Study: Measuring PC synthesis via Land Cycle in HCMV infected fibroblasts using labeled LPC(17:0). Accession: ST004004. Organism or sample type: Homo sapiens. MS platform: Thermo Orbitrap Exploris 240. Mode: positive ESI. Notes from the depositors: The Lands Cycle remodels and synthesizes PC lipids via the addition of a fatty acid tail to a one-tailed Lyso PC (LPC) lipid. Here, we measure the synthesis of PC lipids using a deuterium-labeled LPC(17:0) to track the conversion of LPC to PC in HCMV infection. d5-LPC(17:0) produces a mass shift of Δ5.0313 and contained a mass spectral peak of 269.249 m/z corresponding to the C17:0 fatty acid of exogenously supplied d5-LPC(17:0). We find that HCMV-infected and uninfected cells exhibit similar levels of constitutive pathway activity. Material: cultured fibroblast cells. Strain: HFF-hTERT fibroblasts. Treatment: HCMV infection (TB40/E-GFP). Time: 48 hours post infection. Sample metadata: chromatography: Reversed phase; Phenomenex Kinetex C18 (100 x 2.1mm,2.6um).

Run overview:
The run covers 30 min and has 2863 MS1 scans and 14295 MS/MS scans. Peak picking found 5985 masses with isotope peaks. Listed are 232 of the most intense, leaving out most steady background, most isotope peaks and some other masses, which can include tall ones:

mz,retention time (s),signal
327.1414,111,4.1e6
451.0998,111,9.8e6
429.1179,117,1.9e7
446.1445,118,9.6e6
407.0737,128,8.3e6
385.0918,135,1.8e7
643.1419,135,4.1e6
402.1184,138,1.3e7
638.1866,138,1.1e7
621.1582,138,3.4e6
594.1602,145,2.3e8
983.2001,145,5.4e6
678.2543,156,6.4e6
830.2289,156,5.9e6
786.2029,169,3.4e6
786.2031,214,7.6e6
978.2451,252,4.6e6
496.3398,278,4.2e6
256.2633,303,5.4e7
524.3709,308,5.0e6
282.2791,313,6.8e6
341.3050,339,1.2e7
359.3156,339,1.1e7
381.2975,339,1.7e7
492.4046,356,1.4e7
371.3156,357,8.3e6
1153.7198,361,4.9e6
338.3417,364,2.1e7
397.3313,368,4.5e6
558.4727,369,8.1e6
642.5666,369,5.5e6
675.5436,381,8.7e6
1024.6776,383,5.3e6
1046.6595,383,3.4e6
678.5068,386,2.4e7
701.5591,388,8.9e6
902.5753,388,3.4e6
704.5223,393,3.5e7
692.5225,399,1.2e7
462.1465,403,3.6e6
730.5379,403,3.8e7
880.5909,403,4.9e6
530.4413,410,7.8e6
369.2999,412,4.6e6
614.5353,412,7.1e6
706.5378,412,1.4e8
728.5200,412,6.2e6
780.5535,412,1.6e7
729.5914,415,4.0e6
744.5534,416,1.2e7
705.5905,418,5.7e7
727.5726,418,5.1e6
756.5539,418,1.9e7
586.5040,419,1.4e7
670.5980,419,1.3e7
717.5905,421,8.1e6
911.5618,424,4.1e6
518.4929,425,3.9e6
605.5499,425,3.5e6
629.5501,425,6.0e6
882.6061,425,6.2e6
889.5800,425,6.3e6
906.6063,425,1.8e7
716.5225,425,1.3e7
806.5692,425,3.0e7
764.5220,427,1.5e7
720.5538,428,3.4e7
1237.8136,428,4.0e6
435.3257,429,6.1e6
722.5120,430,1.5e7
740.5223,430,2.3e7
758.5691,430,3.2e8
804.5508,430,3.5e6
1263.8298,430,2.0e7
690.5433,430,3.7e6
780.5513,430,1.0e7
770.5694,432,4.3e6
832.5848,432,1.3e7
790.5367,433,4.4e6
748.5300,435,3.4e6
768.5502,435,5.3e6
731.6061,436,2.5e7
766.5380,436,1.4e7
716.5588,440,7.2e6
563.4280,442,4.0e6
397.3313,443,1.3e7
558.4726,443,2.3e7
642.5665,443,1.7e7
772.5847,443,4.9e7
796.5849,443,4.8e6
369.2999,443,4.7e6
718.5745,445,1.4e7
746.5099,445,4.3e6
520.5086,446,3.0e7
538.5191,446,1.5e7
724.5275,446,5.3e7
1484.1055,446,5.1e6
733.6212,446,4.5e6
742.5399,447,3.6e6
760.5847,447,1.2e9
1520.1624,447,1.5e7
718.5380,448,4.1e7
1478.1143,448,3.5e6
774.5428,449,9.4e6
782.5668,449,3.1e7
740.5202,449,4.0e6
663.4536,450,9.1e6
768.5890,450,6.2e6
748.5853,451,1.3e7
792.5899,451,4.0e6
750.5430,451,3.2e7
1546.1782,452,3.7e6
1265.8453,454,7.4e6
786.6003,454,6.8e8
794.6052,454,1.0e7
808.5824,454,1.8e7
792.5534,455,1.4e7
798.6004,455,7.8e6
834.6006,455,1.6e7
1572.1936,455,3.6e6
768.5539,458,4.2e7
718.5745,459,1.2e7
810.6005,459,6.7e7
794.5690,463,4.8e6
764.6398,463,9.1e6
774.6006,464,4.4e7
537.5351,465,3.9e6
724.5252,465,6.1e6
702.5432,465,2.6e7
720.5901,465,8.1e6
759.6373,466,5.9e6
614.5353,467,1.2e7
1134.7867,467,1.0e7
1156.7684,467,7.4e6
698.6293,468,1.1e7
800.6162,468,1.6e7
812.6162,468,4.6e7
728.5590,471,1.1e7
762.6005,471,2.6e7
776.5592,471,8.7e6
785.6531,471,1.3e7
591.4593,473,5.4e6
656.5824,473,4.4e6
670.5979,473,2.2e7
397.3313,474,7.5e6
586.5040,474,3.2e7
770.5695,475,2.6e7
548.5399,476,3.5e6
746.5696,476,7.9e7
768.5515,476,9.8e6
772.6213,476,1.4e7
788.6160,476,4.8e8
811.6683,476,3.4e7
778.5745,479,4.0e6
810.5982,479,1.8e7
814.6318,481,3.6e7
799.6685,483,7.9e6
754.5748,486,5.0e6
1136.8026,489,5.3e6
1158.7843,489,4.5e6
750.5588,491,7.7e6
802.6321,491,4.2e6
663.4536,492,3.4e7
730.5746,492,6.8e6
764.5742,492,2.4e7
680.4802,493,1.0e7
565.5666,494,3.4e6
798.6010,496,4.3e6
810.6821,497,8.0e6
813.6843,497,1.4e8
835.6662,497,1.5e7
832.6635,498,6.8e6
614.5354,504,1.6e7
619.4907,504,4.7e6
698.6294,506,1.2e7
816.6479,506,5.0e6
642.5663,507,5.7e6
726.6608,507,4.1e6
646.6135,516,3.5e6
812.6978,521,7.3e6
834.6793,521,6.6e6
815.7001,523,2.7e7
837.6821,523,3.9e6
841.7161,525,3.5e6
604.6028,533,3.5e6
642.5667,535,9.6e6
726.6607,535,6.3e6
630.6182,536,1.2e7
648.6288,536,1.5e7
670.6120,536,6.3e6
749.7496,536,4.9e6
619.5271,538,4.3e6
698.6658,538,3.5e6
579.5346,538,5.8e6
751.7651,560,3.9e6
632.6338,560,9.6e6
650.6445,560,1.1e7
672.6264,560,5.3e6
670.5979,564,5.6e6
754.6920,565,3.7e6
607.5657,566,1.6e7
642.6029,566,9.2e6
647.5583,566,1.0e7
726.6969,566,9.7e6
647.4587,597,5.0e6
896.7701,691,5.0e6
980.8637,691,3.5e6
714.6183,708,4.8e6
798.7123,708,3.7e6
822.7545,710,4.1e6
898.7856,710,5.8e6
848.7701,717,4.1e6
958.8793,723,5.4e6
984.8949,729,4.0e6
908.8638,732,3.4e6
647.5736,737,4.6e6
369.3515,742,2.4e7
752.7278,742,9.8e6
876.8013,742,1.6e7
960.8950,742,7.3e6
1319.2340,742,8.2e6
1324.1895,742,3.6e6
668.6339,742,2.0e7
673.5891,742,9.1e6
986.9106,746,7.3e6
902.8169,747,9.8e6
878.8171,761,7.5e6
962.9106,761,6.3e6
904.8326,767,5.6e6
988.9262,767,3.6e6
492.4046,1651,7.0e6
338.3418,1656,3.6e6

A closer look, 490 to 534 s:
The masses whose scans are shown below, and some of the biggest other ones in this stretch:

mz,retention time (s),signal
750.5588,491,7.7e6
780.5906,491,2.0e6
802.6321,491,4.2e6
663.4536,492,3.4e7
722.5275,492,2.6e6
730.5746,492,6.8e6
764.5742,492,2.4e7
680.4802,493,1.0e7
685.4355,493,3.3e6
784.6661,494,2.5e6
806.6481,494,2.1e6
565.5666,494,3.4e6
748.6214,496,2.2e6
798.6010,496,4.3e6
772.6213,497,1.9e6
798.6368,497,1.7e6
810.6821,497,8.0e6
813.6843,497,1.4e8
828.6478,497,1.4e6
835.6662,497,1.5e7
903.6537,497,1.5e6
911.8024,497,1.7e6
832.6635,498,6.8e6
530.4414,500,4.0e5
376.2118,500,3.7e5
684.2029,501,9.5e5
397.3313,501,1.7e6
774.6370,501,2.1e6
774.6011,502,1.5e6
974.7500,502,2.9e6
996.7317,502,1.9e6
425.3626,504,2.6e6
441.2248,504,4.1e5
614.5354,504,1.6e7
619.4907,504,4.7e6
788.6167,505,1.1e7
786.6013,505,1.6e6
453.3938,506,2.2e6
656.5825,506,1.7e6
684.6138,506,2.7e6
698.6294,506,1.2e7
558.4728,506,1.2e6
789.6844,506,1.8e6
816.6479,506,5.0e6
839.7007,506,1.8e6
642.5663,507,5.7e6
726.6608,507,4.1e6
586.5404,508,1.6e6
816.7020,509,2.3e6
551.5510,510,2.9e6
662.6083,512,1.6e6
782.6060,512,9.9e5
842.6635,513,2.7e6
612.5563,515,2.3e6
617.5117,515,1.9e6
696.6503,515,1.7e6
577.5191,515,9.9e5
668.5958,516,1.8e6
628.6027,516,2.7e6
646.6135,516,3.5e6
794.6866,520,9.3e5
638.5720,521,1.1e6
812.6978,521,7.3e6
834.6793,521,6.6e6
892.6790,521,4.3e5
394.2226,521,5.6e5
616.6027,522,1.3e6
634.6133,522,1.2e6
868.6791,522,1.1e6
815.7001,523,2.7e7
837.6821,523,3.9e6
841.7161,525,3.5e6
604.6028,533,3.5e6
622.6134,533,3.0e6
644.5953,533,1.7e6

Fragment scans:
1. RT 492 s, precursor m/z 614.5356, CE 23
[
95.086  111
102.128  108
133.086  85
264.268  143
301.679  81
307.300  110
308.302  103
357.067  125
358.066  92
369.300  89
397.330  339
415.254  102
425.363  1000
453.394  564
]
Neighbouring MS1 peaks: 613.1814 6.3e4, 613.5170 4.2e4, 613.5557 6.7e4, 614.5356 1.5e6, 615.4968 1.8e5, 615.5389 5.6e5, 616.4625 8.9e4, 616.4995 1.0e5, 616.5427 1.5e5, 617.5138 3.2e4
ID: Ion formula probably C36H72NO6+.
Peak formulas, by exact mass: m/z 95.086 C7H11+; m/z 264.268 C18H34N+; m/z 307.300 C21H39O+; m/z 369.300 C22H41O4+; m/z 425.363 C26H49O4+; m/z 453.394 C28H53O4+

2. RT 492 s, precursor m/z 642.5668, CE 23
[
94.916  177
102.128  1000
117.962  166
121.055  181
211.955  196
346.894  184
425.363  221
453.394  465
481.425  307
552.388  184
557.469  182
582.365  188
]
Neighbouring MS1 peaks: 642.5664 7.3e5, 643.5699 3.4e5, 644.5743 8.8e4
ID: Ion formula probably C38H76NO6+. Class: Glycerolipids.
Peak formulas, by exact mass: m/z 425.363 C26H49O4+; m/z 453.394 C28H53O4+; m/z 481.425 C30H57O4+

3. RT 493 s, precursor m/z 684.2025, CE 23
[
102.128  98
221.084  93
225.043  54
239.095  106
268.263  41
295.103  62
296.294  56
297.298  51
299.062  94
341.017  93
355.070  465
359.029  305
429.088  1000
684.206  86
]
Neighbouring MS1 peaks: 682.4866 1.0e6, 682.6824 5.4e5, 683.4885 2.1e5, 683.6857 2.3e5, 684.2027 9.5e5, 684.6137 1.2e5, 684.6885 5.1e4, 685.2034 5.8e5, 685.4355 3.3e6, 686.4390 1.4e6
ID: Reads as siloxane background ion.

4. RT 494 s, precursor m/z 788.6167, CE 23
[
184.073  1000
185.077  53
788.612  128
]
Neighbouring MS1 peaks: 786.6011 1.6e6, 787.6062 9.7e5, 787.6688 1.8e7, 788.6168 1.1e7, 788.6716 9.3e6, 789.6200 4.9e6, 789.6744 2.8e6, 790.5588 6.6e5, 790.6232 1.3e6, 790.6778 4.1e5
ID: Likely the lipid PC 36:1 (C44H86NO8P, [M+H]+).
Peak formulas, by exact mass: m/z 184.073 C5H15NO4P+; m/z 788.612 precursor

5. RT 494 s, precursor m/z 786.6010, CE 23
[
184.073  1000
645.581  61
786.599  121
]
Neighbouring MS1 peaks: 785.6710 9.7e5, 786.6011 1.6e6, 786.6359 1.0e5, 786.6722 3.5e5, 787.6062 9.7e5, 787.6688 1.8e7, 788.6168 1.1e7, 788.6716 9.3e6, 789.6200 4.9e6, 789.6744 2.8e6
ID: Ion formula C44H85NO8P+; adduct and structure open. Class: Glycerophospholipids.
Peak formulas, by exact mass: m/z 184.073 C5H15NO4P+; m/z 645.581 C42H77O4+; m/z 786.599 precursor

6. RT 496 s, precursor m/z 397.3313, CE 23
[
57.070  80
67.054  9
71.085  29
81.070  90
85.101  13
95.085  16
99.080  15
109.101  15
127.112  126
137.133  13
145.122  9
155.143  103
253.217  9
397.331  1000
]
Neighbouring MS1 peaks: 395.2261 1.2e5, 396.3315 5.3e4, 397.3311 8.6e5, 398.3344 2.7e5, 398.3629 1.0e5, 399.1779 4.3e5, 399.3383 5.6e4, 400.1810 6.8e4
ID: Ion formula C24H45O4+; adduct and structure open. Class: Fatty Acyls.
Peak formulas, by exact mass: m/z 57.070 C4H9+; m/z 67.054 C5H7+; m/z 71.085 C5H11+; m/z 81.070 C6H9+; m/z 85.101 C6H13+; m/z 95.085 C7H11+; m/z 99.080 C6H11O+; m/z 109.101 C8H13+; m/z 127.112 C8H15O+; m/z 137.133 C10H17+; m/z 145.122 C8H17O2+; m/z 155.143 C10H19O+; m/z 253.217 C16H29O2+; m/z 397.331 precursor

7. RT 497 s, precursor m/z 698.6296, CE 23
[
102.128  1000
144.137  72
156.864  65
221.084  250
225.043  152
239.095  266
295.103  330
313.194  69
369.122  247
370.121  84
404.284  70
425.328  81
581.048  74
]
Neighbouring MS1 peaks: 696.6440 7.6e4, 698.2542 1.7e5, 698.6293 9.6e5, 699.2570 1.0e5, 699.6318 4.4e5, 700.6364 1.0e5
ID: Ion formula probably C42H84NO6+. This scan alone may not settle the call.

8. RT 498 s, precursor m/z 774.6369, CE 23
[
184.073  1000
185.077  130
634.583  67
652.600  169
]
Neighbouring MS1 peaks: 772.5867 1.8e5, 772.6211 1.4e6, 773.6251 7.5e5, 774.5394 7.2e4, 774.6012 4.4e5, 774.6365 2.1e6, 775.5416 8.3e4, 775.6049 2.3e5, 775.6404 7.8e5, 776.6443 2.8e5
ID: Lipid: PC O-36:1 (C44H88NO7P, [M+H]+).
Peak formulas, by exact mass: m/z 184.073 C5H15NO4P+

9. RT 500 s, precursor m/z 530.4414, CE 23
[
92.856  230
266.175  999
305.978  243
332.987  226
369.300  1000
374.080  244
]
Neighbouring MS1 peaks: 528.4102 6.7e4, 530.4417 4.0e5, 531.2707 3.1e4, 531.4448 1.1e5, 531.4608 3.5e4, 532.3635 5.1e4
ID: Ion formula probably C30H60NO6+.
Peak formulas, by exact mass: m/z 266.175 C15H24NO3+; m/z 369.300 C22H41O4+

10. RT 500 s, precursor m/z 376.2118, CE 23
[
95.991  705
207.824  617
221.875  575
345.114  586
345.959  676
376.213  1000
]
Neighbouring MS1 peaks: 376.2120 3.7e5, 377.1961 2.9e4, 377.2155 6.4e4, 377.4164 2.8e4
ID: Ion formula probably C21H30NO5+. This scan alone may not settle the call. Much of the strong signal is not assigned to this ion.

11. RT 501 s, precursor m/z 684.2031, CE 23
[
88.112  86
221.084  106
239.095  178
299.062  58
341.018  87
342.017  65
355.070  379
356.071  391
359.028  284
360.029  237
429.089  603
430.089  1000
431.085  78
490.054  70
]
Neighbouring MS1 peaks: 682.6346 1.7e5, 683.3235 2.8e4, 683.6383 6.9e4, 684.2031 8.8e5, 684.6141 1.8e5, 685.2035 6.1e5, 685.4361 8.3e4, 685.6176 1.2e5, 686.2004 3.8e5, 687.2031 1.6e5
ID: Reads as siloxane background ion.

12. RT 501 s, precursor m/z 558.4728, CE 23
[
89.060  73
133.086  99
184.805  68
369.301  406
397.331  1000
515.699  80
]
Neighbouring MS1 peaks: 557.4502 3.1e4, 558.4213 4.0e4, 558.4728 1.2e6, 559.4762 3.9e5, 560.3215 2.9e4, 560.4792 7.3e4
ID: Ion formula probably C32H64NO6+.
Peak formulas, by exact mass: m/z 369.301 C22H41O4+; m/z 397.331 C24H45O4+

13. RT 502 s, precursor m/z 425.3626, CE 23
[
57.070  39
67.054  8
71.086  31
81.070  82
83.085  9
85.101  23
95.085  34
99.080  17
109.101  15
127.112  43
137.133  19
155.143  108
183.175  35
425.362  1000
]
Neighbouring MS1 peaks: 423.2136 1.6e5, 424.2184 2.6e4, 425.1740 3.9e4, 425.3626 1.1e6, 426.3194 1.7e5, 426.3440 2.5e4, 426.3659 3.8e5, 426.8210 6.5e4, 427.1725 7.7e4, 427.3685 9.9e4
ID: Elutes with scan 1, whose fragments include this mass, so it may be a piece broken off in the ion source. From this scan alone: Ion formula C26H49O4+; adduct and structure open. Possibly formed in the source.
Peak formulas, by exact mass: m/z 57.070 C4H9+; m/z 67.054 C5H7+; m/z 71.086 C5H11+; m/z 81.070 C6H9+; m/z 83.085 C6H11+; m/z 85.101 C6H13+; m/z 95.085 C7H11+; m/z 99.080 C6H11O+; m/z 109.101 C8H13+; m/z 127.112 C8H15O+; m/z 137.133 C10H17+; m/z 155.143 C10H19O+; m/z 183.175 C12H23O+; m/z 425.362 precursor

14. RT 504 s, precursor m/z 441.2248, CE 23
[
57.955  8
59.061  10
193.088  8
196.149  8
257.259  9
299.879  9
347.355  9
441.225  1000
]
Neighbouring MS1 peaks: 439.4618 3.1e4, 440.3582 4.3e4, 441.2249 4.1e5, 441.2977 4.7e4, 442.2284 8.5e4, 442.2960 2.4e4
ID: Ion formula probably C24H34NaO6+. Another ion of the same compound would help confirm this.

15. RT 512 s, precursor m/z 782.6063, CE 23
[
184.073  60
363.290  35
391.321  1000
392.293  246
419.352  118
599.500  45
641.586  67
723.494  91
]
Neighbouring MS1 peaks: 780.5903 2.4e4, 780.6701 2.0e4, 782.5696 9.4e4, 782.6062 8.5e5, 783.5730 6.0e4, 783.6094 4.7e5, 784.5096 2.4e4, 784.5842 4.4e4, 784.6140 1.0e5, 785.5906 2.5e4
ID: Ion formula C45H85NO7P+; adduct and structure open. Class: Glycerophospholipids.
Peak formulas, by exact mass: m/z 184.073 C5H15NO4P+; m/z 391.321 C25H43O3+; m/z 392.293 C20H43NO4P+; m/z 419.352 C27H47O3+; m/z 641.586 C43H77O3+

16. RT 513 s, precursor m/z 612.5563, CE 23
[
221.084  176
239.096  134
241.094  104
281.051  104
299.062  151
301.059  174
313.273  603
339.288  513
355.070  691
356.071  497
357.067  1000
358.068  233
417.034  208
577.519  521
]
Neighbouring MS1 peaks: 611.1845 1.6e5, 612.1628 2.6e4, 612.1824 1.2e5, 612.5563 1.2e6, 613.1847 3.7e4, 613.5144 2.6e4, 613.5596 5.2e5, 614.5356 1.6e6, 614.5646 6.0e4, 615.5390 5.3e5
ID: [M+NH4]+ of DG 16:0_18:1, C37H70O5 (rule-based lipid annotation).
Peak formulas, by exact mass: m/z 313.273 C19H37O3+; m/z 339.288 C21H39O3+; m/z 577.519 C37H69O4+ loss of H2O + NH3

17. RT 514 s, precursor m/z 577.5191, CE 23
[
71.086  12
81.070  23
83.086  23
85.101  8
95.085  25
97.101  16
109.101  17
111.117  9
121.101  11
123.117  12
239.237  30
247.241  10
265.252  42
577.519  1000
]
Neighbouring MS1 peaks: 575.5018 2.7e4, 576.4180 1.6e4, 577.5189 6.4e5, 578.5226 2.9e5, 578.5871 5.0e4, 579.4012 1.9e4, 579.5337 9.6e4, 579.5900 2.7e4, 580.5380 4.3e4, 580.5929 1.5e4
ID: Comes out with scan 16, which has this ion among its fragments, so it may be a piece formed before the scan. From this scan alone: Ion formula C37H69O4+; adduct and structure open. Class: Glycerolipids.
Peak formulas, by exact mass: m/z 71.086 C5H11+; m/z 81.070 C6H9+; m/z 83.086 C6H11+; m/z 85.101 C6H13+; m/z 95.085 C7H11+; m/z 97.101 C7H13+; m/z 109.101 C8H13+; m/z 111.117 C8H15+; m/z 121.101 C9H13+; m/z 123.117 C9H15+; m/z 239.237 C16H31O+; m/z 247.241 C18H31+; m/z 265.252 C18H33O+; m/z 577.519 precursor

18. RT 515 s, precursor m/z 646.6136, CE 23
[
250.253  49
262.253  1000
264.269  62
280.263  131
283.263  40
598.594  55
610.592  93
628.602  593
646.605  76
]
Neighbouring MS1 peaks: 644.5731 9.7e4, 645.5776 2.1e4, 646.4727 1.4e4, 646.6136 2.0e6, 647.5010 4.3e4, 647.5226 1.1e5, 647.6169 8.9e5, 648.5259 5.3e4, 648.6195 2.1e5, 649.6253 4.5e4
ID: Likely formula C42H79NO3 ([M+H]+, ion C42H80NO3+). Class: Fatty Acyls.
Peak formulas, by exact mass: m/z 250.253 C17H32N+; m/z 262.253 C18H32N+; m/z 264.269 C18H34N+; m/z 280.263 C18H34NO+; m/z 283.263 C18H35O2+; m/z 598.594 C41H76NO+ loss of CH4O2; m/z 610.592 C42H76NO+ loss of 2 H2O; m/z 628.602 C42H78NO2+ loss of H2O

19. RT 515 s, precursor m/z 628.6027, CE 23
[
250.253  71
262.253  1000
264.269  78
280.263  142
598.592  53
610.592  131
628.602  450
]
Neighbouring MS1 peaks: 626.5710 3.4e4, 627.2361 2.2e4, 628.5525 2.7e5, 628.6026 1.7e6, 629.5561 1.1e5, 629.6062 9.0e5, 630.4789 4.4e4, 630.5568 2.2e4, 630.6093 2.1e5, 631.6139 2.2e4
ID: Comes out with scan 18, and the two masses fit one molecule, C42H79NO3, as [M+H]+ there and [M+H-H2O]+ here. That would make the ion C42H78NO2+.
Peak formulas, by exact mass: m/z 250.253 C17H32N+; m/z 262.253 C18H32N+; m/z 264.269 C18H34N+; m/z 280.263 C18H34NO+; m/z 598.592 C41H76NO+ loss of CH2O; m/z 610.592 C42H76NO+ loss of H2O; m/z 628.602 precursor

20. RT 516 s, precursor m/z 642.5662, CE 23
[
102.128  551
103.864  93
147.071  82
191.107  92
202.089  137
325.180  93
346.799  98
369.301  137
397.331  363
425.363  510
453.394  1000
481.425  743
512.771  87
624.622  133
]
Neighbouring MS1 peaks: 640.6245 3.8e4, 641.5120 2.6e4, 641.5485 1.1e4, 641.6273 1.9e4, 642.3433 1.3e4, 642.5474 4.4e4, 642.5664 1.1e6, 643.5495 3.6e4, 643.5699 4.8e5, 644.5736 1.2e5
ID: Ion formula C38H76NO6+; adduct and structure open. Class: Glycerolipids.
Peak formulas, by exact mass: m/z 191.107 C12H15O2+; m/z 397.331 C24H45O4+; m/z 425.363 C26H49O4+; m/z 453.394 C28H53O4+; m/z 481.425 C30H57O4+

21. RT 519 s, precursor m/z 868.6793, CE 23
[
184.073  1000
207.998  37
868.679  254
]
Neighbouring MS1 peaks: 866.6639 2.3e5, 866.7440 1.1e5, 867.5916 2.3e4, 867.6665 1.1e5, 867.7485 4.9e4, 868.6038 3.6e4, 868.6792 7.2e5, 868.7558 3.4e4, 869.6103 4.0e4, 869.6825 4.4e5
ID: phosphatidylcholine; PC 42:3; C50H94NO8P; [M+H]+. Only the total of carbons and double bonds is known.
Peak formulas, by exact mass: m/z 184.073 C5H15NO4P+; m/z 868.679 precursor

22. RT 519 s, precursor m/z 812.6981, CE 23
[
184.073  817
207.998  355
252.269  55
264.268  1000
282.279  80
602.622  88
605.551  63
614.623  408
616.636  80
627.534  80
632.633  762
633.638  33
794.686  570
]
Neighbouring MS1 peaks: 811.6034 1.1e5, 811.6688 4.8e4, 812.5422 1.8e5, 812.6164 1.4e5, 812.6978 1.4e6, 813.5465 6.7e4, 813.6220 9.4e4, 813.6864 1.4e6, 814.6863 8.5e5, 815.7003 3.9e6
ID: [M+H]+ of HexCer 18:1;O2/24:0, C48H93NO8 (rule-based lipid annotation).
Peak formulas, by exact mass: m/z 252.269 C17H34N+; m/z 264.268 C18H34N+; m/z 282.279 C18H36NO+; m/z 602.622 C41H80NO+; m/z 605.551 C39H73O4+; m/z 614.623 C42H80NO+; m/z 632.633 C42H82NO2+; m/z 794.686 C48H92NO7+ loss of H2O

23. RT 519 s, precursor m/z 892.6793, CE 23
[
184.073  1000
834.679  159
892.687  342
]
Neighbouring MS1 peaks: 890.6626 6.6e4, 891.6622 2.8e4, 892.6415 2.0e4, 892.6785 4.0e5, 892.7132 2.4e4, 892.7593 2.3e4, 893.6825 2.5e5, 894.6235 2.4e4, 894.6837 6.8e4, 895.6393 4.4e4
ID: phosphatidylcholine; PC 44:5; C52H94NO8P; [M+H]+.
Peak formulas, by exact mass: m/z 184.073 C5H15NO4P+; m/z 892.687 precursor

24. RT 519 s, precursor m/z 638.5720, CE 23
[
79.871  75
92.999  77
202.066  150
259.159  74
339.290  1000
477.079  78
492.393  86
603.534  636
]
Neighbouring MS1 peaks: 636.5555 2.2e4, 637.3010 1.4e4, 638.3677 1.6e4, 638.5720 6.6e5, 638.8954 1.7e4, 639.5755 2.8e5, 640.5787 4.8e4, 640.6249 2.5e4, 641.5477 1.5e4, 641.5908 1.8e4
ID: Lipid: DG 18:1_18:1 (C39H72O5, [M+NH4]+).
Peak formulas, by exact mass: m/z 339.290 C21H39O3+; m/z 603.534 C39H71O4+ loss of H2O + NH3

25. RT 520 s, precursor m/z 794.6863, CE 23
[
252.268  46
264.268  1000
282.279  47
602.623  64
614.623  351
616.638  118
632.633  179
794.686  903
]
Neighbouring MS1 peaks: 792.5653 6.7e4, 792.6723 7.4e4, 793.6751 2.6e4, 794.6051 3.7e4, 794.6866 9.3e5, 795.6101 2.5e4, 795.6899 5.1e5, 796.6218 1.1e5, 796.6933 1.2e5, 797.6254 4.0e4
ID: Comes out with scan 22, and the two masses fit one molecule, C48H93NO8, as [M+H]+ there and [M+H-H2O]+ here. The ion is then C48H92NO7+.
Peak formulas, by exact mass: m/z 252.268 C17H34N+; m/z 264.268 C18H34N+; m/z 282.279 C18H36NO+; m/z 602.623 C41H80NO+; m/z 614.623 C42H80NO+; m/z 616.638 C42H82NO+; m/z 632.633 C42H82NO2+; m/z 794.686 precursor

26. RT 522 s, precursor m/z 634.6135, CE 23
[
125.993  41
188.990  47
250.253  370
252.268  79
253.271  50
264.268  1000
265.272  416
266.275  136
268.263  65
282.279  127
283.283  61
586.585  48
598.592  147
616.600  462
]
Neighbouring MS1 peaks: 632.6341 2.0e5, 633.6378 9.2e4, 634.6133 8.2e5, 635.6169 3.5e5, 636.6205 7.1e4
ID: ceramide; Cer 41:2;O2; C41H79NO3; [M+H]+.
Peak formulas, by exact mass: m/z 250.253 C17H32N+; m/z 252.268 C17H34N+; m/z 264.268 C18H34N+; m/z 268.263 C17H34NO+; m/z 282.279 C18H36NO+; m/z 598.592 C41H76NO+ loss of 2 H2O

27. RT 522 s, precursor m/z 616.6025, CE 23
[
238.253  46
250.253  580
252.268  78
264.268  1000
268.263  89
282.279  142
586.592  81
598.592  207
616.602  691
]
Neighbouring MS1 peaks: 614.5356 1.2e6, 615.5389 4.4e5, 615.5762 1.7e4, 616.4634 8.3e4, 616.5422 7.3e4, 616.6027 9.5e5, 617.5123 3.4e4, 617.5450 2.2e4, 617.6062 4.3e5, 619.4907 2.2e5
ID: Appears at about the same time as scan 26, and together they fit one molecule, C41H79NO3, as [M+H]+ there and [M+H-H2O]+ here. The ion is then C41H78NO2+.
Peak formulas, by exact mass: m/z 238.253 C16H32N+; m/z 250.253 C17H32N+; m/z 252.268 C17H34N+; m/z 264.268 C18H34N+; m/z 268.263 C17H34NO+; m/z 282.279 C18H36NO+; m/z 586.592 C40H76NO+ loss of CH2O; m/z 598.592 C41H76NO+ loss of H2O; m/z 616.602 precursor

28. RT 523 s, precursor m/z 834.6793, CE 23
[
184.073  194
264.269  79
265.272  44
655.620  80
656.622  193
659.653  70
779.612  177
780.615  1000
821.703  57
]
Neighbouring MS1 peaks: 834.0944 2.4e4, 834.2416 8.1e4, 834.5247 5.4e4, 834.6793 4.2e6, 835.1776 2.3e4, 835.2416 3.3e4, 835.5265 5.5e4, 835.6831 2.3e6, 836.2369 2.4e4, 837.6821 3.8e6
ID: Elutes with scan 22, and the two masses fit one molecule, C48H93NO8, as [M+H]+ there and [M+Na]+ here. The ion is then C48H93NNaO8+.

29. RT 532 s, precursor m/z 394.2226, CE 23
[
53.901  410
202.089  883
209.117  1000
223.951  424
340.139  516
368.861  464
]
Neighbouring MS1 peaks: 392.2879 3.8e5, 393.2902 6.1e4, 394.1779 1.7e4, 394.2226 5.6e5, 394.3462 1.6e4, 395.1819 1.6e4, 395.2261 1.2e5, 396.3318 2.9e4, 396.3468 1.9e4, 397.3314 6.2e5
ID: Ion formula probably C21H32NO6+. Another ion of the same compound would help confirm this.

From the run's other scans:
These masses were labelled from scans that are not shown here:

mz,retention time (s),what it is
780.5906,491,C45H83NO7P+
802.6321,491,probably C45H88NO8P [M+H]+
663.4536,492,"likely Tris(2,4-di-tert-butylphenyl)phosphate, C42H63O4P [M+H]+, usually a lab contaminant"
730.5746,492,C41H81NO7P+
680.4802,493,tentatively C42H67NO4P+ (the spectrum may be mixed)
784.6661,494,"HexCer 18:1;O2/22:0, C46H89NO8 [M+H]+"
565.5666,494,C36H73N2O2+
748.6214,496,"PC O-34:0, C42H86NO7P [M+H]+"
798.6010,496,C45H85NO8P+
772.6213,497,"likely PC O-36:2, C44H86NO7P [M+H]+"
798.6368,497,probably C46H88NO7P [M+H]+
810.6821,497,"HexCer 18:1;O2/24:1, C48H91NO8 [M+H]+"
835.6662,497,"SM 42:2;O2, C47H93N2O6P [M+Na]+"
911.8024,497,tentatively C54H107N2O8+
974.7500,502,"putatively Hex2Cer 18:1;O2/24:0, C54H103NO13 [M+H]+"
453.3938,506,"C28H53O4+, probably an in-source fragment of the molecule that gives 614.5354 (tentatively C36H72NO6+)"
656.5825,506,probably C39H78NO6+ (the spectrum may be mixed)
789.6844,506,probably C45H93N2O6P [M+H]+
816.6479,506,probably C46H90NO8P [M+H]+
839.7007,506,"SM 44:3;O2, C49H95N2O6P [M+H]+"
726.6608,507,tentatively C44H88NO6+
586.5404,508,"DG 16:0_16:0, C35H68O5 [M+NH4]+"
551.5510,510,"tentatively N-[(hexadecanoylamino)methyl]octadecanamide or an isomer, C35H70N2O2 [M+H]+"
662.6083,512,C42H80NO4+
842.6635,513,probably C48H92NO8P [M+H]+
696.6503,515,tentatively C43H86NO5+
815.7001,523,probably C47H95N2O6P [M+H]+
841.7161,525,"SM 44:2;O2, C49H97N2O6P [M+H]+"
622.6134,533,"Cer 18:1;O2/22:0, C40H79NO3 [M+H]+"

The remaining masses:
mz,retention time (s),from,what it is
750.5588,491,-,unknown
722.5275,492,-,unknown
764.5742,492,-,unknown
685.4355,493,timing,"probably [M+Na]+ of the molecule that gives 663.4536 (likely Tris(2,4-di-tert-butylphenyl)phosphate), usually a lab contaminant"
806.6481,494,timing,probably [M+Na]+ of the molecule that gives 784.6661 (HexCer 18:1;O2/22:0)
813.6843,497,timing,probably [M+H]+ of the molecule that gives 835.6662 (SM 42:2;O2)
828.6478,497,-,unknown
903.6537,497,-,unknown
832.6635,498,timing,probably [M+Na]+ of the molecule that gives 810.6821 (HexCer 18:1;O2/24:1)
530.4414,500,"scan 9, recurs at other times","tentatively C30H60NO6+ (perhaps background, or a peak's tail)"
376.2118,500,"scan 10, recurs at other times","tentatively C21H30NO5+ (the spectrum may be mixed) (perhaps background, or a peak's tail)"
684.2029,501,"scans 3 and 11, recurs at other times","probably a siloxane background ion (perhaps background, or a peak's tail)"
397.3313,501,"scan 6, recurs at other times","C24H45O4+ (perhaps background, or a peak's tail)"
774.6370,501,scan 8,"PC O-36:1, C44H88NO7P [M+H]+"
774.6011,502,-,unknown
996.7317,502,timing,probably [M+Na]+ of the molecule that gives 974.7500 (putatively Hex2Cer 18:1;O2/24:0)
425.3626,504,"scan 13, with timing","C26H49O4+, probably an in-source fragment of the molecule that gives 614.5354 (tentatively C36H72NO6+)"
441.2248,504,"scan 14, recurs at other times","tentatively C24H34NaO6+ (perhaps background, or a peak's tail)"
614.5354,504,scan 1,tentatively C36H72NO6+
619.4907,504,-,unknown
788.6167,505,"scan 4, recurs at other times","likely PC 36:1, C44H86NO8P [M+H]+ (perhaps background, or a peak's tail)"
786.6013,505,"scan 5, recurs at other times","C44H85NO8P+ (perhaps background, or a peak's tail)"
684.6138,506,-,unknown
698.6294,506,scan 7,tentatively C42H84NO6+
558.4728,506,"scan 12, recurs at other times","tentatively C32H64NO6+ (perhaps background, or a peak's tail)"
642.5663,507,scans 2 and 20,tentatively C38H76NO6+
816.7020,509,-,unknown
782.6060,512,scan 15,C45H85NO7P+
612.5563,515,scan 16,"DG 16:0_18:1, C37H70O5 [M+NH4]+"
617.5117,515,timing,probably [M+Na]+ of the molecule that gives 612.5563 (DG 16:0_18:1)
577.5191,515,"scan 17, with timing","C37H69O4+, probably an in-source fragment of the molecule that gives 612.5563 (DG 16:0_18:1)"
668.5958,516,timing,probably [M+Na]+ of the molecule that gives 646.6135 (C42H79NO3)
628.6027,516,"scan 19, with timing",probably [M+H-H2O]+ of the molecule that gives 646.6135 (C42H79NO3)
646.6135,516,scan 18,probably C42H79NO3 [M+H]+
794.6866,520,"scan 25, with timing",probably [M+H-H2O]+ of the molecule that gives 812.6978 (HexCer 18:1;O2/24:0)
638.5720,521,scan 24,"DG 18:1_18:1, C39H72O5 [M+NH4]+"
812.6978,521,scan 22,"HexCer 18:1;O2/24:0, C48H93NO8 [M+H]+"
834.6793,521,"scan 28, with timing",probably [M+Na]+ of the molecule that gives 812.6978 (HexCer 18:1;O2/24:0)
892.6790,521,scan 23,"PC 44:5, C52H94NO8P [M+H]+"
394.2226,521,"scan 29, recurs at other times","tentatively C21H32NO6+ (perhaps background, or a peak's tail)"
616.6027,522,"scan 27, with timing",probably [M+H-H2O]+ of the molecule that gives 634.6133 (Cer 41:2;O2)
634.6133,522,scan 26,"Cer 41:2;O2, C41H79NO3 [M+H]+"
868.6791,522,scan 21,"PC 42:3, C50H94NO8P [M+H]+"
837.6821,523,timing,probably [M+Na]+ of the molecule that gives 815.7001 (C47H95N2O6P)
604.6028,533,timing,probably [M+H-H2O]+ of the molecule that gives 622.6134 (Cer 18:1;O2/22:0)
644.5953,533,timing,probably [M+Na]+ of the molecule that gives 622.6134 (Cer 18:1;O2/22:0)

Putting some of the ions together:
- At 492 s, 2 masses probably come from one molecule, likely Tris(2,4-di-tert-butylphenyl)phosphate (C42H63O4P), usually a lab contaminant: 663.4536 [M+H]+ and 685.4355 [M+Na]+.
- At 494 s, 2 masses probably come from one molecule, HexCer 18:1;O2/22:0 (C46H89NO8): 784.6661 [M+H]+ and 806.6481 [M+Na]+.
- At 497 s, 2 masses probably come from one molecule, SM 42:2;O2 (C47H93N2O6P): 835.6662 [M+Na]+ and 813.6843 [M+H]+.
- At 497 s, 2 masses probably come from one molecule, HexCer 18:1;O2/24:1 (C48H91NO8): 810.6821 [M+H]+ and 832.6635 [M+Na]+.
- At 502 s, 2 masses probably come from one molecule, putatively Hex2Cer 18:1;O2/24:0 (C54H103NO13): 974.7500 [M+H]+ and 996.7317 [M+Na]+.
- At 515 s, 3 masses probably come from one molecule, DG 16:0_18:1 (C37H70O5): 612.5563 [M+NH4]+, 617.5117 [M+Na]+ and 577.5191 fragment.
- At 516 s, 3 masses probably come from one molecule, C42H79NO3: 646.6135 [M+H]+, 668.5958 [M+Na]+ and 628.6027 [M+H-H2O]+.
- At 521 s, 3 masses probably come from one molecule, HexCer 18:1;O2/24:0 (C48H93NO8): 812.6978 [M+H]+, 834.6793 [M+Na]+ and 794.6866 [M+H-H2O]+.
- At 522 s, 2 masses probably come from one molecule, Cer 41:2;O2 (C41H79NO3): 634.6133 [M+H]+ and 616.6027 [M+H-H2O]+.
- At 523 s, 2 masses probably come from one molecule, C47H95N2O6P: 815.7001 [M+H]+ and 837.6821 [M+Na]+.
- At 533 s, 3 masses probably come from one molecule, Cer 18:1;O2/22:0 (C40H79NO3): 622.6134 [M+H]+, 644.5953 [M+Na]+ and 604.6028 [M+H-H2O]+.